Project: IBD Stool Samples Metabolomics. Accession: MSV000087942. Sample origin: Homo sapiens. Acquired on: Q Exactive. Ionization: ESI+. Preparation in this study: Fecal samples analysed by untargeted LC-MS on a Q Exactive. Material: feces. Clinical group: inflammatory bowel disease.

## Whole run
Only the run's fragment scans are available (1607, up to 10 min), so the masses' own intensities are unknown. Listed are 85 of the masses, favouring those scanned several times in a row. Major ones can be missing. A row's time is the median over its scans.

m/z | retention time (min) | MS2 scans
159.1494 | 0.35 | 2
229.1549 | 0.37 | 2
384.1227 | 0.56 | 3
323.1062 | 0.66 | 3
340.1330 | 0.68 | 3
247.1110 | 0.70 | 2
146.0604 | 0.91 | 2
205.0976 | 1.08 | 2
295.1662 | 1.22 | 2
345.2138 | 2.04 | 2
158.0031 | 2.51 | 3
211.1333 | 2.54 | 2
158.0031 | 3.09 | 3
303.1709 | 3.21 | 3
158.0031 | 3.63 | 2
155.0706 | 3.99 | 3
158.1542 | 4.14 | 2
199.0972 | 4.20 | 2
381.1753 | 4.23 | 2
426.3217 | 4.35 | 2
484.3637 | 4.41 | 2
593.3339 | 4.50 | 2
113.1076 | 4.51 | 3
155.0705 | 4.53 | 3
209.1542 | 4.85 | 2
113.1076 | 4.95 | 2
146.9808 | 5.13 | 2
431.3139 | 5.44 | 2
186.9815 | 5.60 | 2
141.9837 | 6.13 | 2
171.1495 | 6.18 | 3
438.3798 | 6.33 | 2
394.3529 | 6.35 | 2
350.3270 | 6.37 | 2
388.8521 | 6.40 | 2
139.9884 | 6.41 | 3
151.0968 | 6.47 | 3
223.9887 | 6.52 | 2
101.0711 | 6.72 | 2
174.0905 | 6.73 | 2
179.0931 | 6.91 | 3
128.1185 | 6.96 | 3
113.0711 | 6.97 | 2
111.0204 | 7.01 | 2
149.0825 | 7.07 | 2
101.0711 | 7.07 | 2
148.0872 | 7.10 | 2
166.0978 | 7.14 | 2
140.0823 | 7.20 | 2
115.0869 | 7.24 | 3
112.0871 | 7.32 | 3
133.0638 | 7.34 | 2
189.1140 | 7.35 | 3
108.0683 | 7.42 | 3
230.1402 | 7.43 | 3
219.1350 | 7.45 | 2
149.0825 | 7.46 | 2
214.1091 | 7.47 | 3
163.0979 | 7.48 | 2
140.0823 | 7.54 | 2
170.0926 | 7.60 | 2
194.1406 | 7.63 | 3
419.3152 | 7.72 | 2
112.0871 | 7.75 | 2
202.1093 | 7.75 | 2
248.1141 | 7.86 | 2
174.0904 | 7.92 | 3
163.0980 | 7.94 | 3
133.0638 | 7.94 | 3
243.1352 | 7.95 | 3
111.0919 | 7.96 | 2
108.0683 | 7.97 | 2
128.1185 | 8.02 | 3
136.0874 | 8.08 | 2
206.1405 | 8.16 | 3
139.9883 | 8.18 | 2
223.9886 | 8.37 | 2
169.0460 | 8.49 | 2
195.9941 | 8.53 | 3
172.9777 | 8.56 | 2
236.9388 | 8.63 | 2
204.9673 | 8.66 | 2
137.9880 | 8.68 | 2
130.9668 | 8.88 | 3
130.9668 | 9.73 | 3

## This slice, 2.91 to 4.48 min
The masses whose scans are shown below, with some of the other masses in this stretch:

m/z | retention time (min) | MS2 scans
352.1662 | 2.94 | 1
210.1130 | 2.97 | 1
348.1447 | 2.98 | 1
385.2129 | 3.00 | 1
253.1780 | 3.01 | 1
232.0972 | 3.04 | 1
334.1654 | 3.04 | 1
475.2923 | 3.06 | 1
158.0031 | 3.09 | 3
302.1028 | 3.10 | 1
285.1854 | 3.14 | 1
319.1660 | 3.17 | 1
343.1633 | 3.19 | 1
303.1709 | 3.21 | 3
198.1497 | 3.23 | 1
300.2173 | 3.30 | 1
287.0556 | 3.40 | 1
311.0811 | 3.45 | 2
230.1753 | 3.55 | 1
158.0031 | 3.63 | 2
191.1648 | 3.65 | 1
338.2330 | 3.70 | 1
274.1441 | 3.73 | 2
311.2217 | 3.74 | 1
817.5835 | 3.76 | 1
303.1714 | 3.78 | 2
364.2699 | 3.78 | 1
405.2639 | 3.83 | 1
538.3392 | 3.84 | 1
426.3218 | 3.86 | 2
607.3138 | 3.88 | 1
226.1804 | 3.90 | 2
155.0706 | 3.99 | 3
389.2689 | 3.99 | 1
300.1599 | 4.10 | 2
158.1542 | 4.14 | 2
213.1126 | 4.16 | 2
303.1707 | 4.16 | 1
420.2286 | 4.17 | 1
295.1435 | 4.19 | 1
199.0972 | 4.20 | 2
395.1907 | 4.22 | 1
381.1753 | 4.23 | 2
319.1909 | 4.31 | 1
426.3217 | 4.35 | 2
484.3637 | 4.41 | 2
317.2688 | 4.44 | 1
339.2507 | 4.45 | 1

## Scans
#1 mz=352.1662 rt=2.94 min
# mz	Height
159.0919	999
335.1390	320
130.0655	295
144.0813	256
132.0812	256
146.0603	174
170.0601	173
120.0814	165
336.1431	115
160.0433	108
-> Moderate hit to Trp-Phe, NC(Cc1c[nH]c2ccccc12)C(=O)NC(Cc1ccccc1)C(=O)O; C20H21N3O3 as [M+H]+. The formula is firmer than the structure. (Carboxylic acids and derivatives).
Peaks:
  335.1390 = C20H19N2O3+ (NH3 lost)
  170.0601 = C11H8NO+
  159.0919 = C10H11N2+
  146.0603 = C9H8NO+
  144.0813 = C10H10N+
  132.0812 = C9H10N+
  130.0655 = C9H8N+
  120.0814 = C8H10N+

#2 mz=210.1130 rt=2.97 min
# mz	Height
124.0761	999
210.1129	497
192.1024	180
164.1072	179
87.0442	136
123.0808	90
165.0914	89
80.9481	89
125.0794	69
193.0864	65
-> Ion C11H16NO3+, likely [M+H]+ of C11H15NO3; structure open. (p = 0.74).
Peaks:
  210.1129 = C11H16NO3+ (precursor)
  193.0864 = C11H13O3+ (NH3 lost)
  192.1024 = C11H14NO2+ (H2O lost)
  165.0914 = C10H13O2+ (CH3NO lost)
  164.1072 = C10H14NO+ (CH2O2 lost)
  124.0761 = C7H10NO+ (C4H6O2 lost)
  123.0808 = C8H11O+ (C3H5NO2 lost)
  87.0442 = C4H7O2+

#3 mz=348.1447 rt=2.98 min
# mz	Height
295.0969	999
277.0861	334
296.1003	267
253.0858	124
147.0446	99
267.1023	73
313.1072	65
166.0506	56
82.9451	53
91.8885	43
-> Ion C18H22NO6+, likely [M+NH4]+ of C18H18O6; structure open. (p = 0.95).
Structure candidates for C18H18O6 [M+NH4]+, most likely first:
  O=C(O)CCc1ccc(Oc2cc(CCC(=O)O)ccc2O)cc1: 9%
  O=C(O)CCc1ccc(O)c(-c2cc(CCC(=O)O)ccc2O)c1: 8%
  O=C(O)CC(c1cccc(O)c1)C(CC(=O)O)c1cccc(O)c1 (in silico): 3%
  none of these: 80%
Peaks:
  313.1072 = C18H17O5+ (H2O + NH3 lost)
  295.0969 = C18H15O4+ (2 H2O + NH3 lost)
  277.0861 = C18H13O3+
  267.1023 = C17H15O3+
  253.0858 = C16H13O3+
  166.0506 = C8H8NO3+
  147.0446 = C9H7O2+

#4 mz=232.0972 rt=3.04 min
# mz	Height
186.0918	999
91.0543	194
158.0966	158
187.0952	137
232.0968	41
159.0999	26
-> Ion C13H14NO3+, likely [M+H]+ of C13H13NO3; structure open. (p = 0.89).
Peaks:
  232.0968 = C13H14NO3+ (precursor)
  186.0918 = C12H12NO+ (CH2O2 lost)
  158.0966 = C11H12N+ (C2H2O3 lost)
  91.0543 = C7H7+

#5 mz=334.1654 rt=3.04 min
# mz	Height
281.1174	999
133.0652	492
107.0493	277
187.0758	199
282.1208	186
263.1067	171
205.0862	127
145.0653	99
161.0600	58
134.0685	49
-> Ion C18H24NO5+, likely [M+NH4]+ of C18H20O5; structure open. (p = 0.97).
Peaks:
  281.1174 = C18H17O3+ (2 H2O + NH3 lost)
  263.1067 = C18H15O2+
  205.0862 = C12H13O3+
  187.0758 = C12H11O2+
  161.0600 = C10H9O2+
  145.0653 = C10H9O+
  133.0652 = C9H9O+
  107.0493 = C7H7O+

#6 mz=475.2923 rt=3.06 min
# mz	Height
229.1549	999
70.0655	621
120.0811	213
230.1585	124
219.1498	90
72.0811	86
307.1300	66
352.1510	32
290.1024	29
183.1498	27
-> Ion C25H39N4O5+, likely [M+H]+ of C25H38N4O5; structure open. (p = 0.99). Class: Polypeptides.
Structure candidates for C25H38N4O5 [M+H]+, most likely first:
  CCC(C)C(NC(=O)C1CCCN1C(=O)C(Cc1ccccc1)NC(=O)C(N)C(C)C)C(=O)O (in silico): 8%
  CC(C)CC(NC(=O)C1CCCN1C(=O)C(Cc1ccccc1)NC(=O)C(N)C(C)C)C(=O)O (in silico): 7%
  none of these: 85%
Peaks:
  307.1300 = C15H19N2O5+
  229.1549 = C11H21N2O3+
  219.1498 = C13H19N2O+
  120.0811 = C8H10N+
  72.0811 = C4H10N+
  70.0655 = C4H8N+

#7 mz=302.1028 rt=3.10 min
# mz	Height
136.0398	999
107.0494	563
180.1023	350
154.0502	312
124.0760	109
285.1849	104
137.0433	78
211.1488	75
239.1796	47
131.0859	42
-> Ion C16H16NO5+, likely [M+H]+ of C16H15NO5; structure open. (p = 0.95). Class: Benzene and substituted derivatives.
Peaks:
  154.0502 = C7H8NO3+
  136.0398 = C7H6NO2+
  131.0859 = C10H11+
  124.0760 = C7H10NO+
  107.0494 = C7H7O+

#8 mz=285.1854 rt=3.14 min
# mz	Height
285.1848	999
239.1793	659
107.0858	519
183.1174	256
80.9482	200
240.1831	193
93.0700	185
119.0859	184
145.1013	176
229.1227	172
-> Ion formula C19H25O2+; adduct and structure open. (p = 1.00).
Peaks:
  285.1848 = C19H25O2+ (precursor)
  239.1793 = C18H23+ (CH2O2 lost)
  229.1227 = C15H17O2+ (C4H8 lost)
  183.1174 = C14H15+
  145.1013 = C11H13+
  119.0859 = C9H11+
  107.0858 = C8H11+
  93.0700 = C7H9+

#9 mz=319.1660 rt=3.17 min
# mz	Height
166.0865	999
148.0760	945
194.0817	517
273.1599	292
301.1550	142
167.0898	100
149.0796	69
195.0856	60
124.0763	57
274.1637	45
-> Ion C17H23N2O4+, likely [M+H]+ of C17H22N2O4; structure open. (p = 0.96).
Peaks:
  301.1550 = C17H21N2O3+ (H2O lost)
  273.1599 = C16H21N2O2+ (CH2O2 lost)
  194.0817 = C10H12NO3+
  166.0865 = C9H12NO2+
  148.0760 = C9H10NO+
  124.0763 = C7H10NO+

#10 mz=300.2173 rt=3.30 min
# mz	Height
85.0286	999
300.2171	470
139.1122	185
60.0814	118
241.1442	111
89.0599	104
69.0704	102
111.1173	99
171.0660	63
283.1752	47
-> [M+H]+ of CAR 9:1, C16H29NO4 (rule-based lipid annotation).
Peaks:
  300.2171 = C16H30NO4+ (precursor)
  241.1442 = C13H21O4+ (C3H9N lost)
  171.0660 = C8H11O4+
  139.1122 = C9H15O+
  111.1173 = C8H15+
  85.0286 = C4H5O2+
  69.0704 = C5H9+
  60.0814 = C3H10N+

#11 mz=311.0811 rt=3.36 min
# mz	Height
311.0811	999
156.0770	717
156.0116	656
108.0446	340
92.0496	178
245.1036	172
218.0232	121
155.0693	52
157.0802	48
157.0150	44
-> [M+H]+ of Sulfadimethoxine (C12H14N4O4S); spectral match. COc1cc(NS(=O)(=O)c2ccc(N)cc2)nc(OC)n1 Could also be Sulfadoxine (COc1ncnc(NS(=O)(=O)c2ccc(N)cc2)c1OC). (Benzene and substituted derivatives).
Peaks:
  311.0811 = C12H15N4O4S+ (precursor)
  245.1036 = C12H13N4O2+ (H2O2S lost)
  218.0232 = C6H8N3O4S+ (C6H7N lost)
  156.0770 = C6H10N3O2+
  156.0116 = C6H6NO2S+
  108.0446 = C6H6NO+
  92.0496 = C6H6N+

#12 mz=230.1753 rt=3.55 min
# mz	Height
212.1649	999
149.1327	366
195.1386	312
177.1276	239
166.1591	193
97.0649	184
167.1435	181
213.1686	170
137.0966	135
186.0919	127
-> Ion formula C12H24NO3+; adduct and structure open. (p = 1.00).
Peaks:
  212.1649 = C12H22NO2+ (H2O lost)
  195.1386 = C12H19O2+ (H2O + NH3 lost)
  177.1276 = C12H17O+ (2 H2O + NH3 lost)
  167.1435 = C11H19O+ (CH5NO2 lost)
  166.1591 = C11H20N+ (CH2O2 + H2O lost)
  149.1327 = C11H17+
  137.0966 = C9H13O+
  97.0649 = C6H9O+

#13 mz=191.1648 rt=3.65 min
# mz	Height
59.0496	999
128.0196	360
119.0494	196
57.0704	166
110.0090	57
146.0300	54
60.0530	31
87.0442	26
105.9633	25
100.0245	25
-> Ion C10H23O3+, likely [M+H]+ of C10H22O3; structure open. (p = 0.90). Class: Organooxygen compounds.
Structure candidates for C10H22O3 [M+H]+, most likely first:
  1-(1-butoxypropan-2-yloxy)propan-2-ol, CCCCOCC(C)OCC(C)O: 27%
  2-(2-butoxypropoxy)propan-1-ol, CCCCOC(C)COC(C)CO: 5%
  3-(3-butoxypropoxy)propan-1-ol, CCCCOCCCOCCCO (in silico): 3%
  1-(2-butoxypropoxy)propan-2-ol, CCCCOC(C)COCC(C)O: 3%
  none of these: 62%
Peaks:
  59.0496 = C3H7O+
  57.0704 = C4H9+

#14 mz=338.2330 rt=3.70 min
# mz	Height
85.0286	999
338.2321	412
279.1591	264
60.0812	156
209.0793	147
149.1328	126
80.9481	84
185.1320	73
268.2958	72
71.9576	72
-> Fragments are those of a acylcarnitine. Mass fits CAR 12:3, C19H31NO4, as [M+H]+. Double-bond position and branching are not determined.
Peaks:
  338.2321 = C19H32NO4+ (precursor)
  279.1591 = C16H23O4+ (C3H9N lost)
  185.1320 = C14H17+
  149.1328 = C11H17+
  85.0286 = C4H5O2+
  60.0812 = C3H10N+

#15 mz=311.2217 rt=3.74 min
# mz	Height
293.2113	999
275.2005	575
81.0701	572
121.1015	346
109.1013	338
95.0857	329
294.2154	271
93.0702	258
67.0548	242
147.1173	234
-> Ion formula C18H31O4+; adduct and structure open. (p = 1.00).
Peaks:
  293.2113 = C18H29O3+ (H2O lost)
  275.2005 = C18H27O2+ (2 H2O lost)
  147.1173 = C11H15+
  121.1015 = C9H13+
  109.1013 = C8H13+
  95.0857 = C7H11+
  93.0702 = C7H9+
  81.0701 = C6H9+
  67.0548 = C5H7+

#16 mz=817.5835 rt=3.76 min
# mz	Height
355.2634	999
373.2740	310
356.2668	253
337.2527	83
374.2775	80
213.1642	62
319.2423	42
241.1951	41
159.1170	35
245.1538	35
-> Ion formula C48H81O10+; adduct and structure open. (p = 1.00). Class: Steroids and steroid derivatives.
Peaks:
  373.2740 = C24H37O3+
  355.2634 = C24H35O2+
  337.2527 = C24H33O+
  319.2423 = C24H31+
  241.1951 = C18H25+
  213.1642 = C16H21+

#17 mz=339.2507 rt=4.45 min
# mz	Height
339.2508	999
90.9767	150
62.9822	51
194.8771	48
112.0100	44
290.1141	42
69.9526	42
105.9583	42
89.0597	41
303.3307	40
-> Ion formula C18H36NaO4+; adduct and structure open. Another ion of the same compound would help confirm this.

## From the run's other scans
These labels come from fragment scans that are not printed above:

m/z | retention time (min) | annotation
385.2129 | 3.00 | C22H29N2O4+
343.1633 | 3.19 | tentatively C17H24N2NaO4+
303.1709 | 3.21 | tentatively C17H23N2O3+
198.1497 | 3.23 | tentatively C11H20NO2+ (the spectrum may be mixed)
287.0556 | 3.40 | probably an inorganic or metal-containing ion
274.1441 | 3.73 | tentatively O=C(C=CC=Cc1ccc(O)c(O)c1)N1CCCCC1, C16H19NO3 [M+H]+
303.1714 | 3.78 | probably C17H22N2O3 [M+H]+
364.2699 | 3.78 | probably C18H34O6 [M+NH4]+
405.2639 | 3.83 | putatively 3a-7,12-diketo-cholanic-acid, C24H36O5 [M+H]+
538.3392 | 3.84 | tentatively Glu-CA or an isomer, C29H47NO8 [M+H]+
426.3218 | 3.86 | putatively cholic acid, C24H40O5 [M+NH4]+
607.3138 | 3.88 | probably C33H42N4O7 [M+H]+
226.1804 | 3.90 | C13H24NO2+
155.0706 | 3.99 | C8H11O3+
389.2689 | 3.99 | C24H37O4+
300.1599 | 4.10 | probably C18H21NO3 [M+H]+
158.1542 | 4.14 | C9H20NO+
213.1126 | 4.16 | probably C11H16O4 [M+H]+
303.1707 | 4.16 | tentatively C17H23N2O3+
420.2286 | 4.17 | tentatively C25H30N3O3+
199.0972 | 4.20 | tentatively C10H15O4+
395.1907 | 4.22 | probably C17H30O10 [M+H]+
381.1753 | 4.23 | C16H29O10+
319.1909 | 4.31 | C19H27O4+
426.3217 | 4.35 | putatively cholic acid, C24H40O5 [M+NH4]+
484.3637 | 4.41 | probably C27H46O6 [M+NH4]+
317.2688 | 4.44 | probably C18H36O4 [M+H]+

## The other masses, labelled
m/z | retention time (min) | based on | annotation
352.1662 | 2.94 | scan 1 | tentatively Trp-Phe or an isomer, C20H21N3O3 [M+H]+
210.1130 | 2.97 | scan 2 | probably C11H15NO3 [M+H]+
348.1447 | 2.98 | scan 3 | probably C18H18O6 [M+NH4]+
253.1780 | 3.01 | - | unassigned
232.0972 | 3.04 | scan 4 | probably C13H13NO3 [M+H]+
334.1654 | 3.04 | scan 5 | probably C18H20O5 [M+NH4]+
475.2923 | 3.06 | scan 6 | probably C25H38N4O5 [M+H]+
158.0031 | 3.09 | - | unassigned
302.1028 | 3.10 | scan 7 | probably C16H15NO5 [M+H]+
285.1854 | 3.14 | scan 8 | C19H25O2+
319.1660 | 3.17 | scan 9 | probably C17H22N2O4 [M+H]+
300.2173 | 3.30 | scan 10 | CAR 9:1, C16H29NO4 [M+H]+
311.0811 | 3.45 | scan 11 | putatively Sulfadimethoxine or an isomer, C12H14N4O4S [M+H]+, often an added standard
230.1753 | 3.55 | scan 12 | C12H24NO3+
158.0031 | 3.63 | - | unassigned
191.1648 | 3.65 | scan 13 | probably C10H22O3 [M+H]+
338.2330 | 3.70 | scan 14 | CAR 12:3, C19H31NO4 [M+H]+
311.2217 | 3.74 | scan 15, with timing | probably [M+H-2H2O]+ of the molecule that gives 364.2699 (C18H34O6)
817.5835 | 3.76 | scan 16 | C48H81O10+
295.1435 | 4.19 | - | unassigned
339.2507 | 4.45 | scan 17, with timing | probably [M+Na]+ of the molecule that gives 317.2688 (C18H36O4)

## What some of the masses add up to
- At 3.78 min, 2 masses probably come from one molecule, C18H34O6: 364.2699 [M+NH4]+ and 311.2217 [M+H-2H2O]+.
- At 4.44 min, 2 masses probably come from one molecule, C18H36O4: 317.2688 [M+H]+ and 339.2507 [M+Na]+.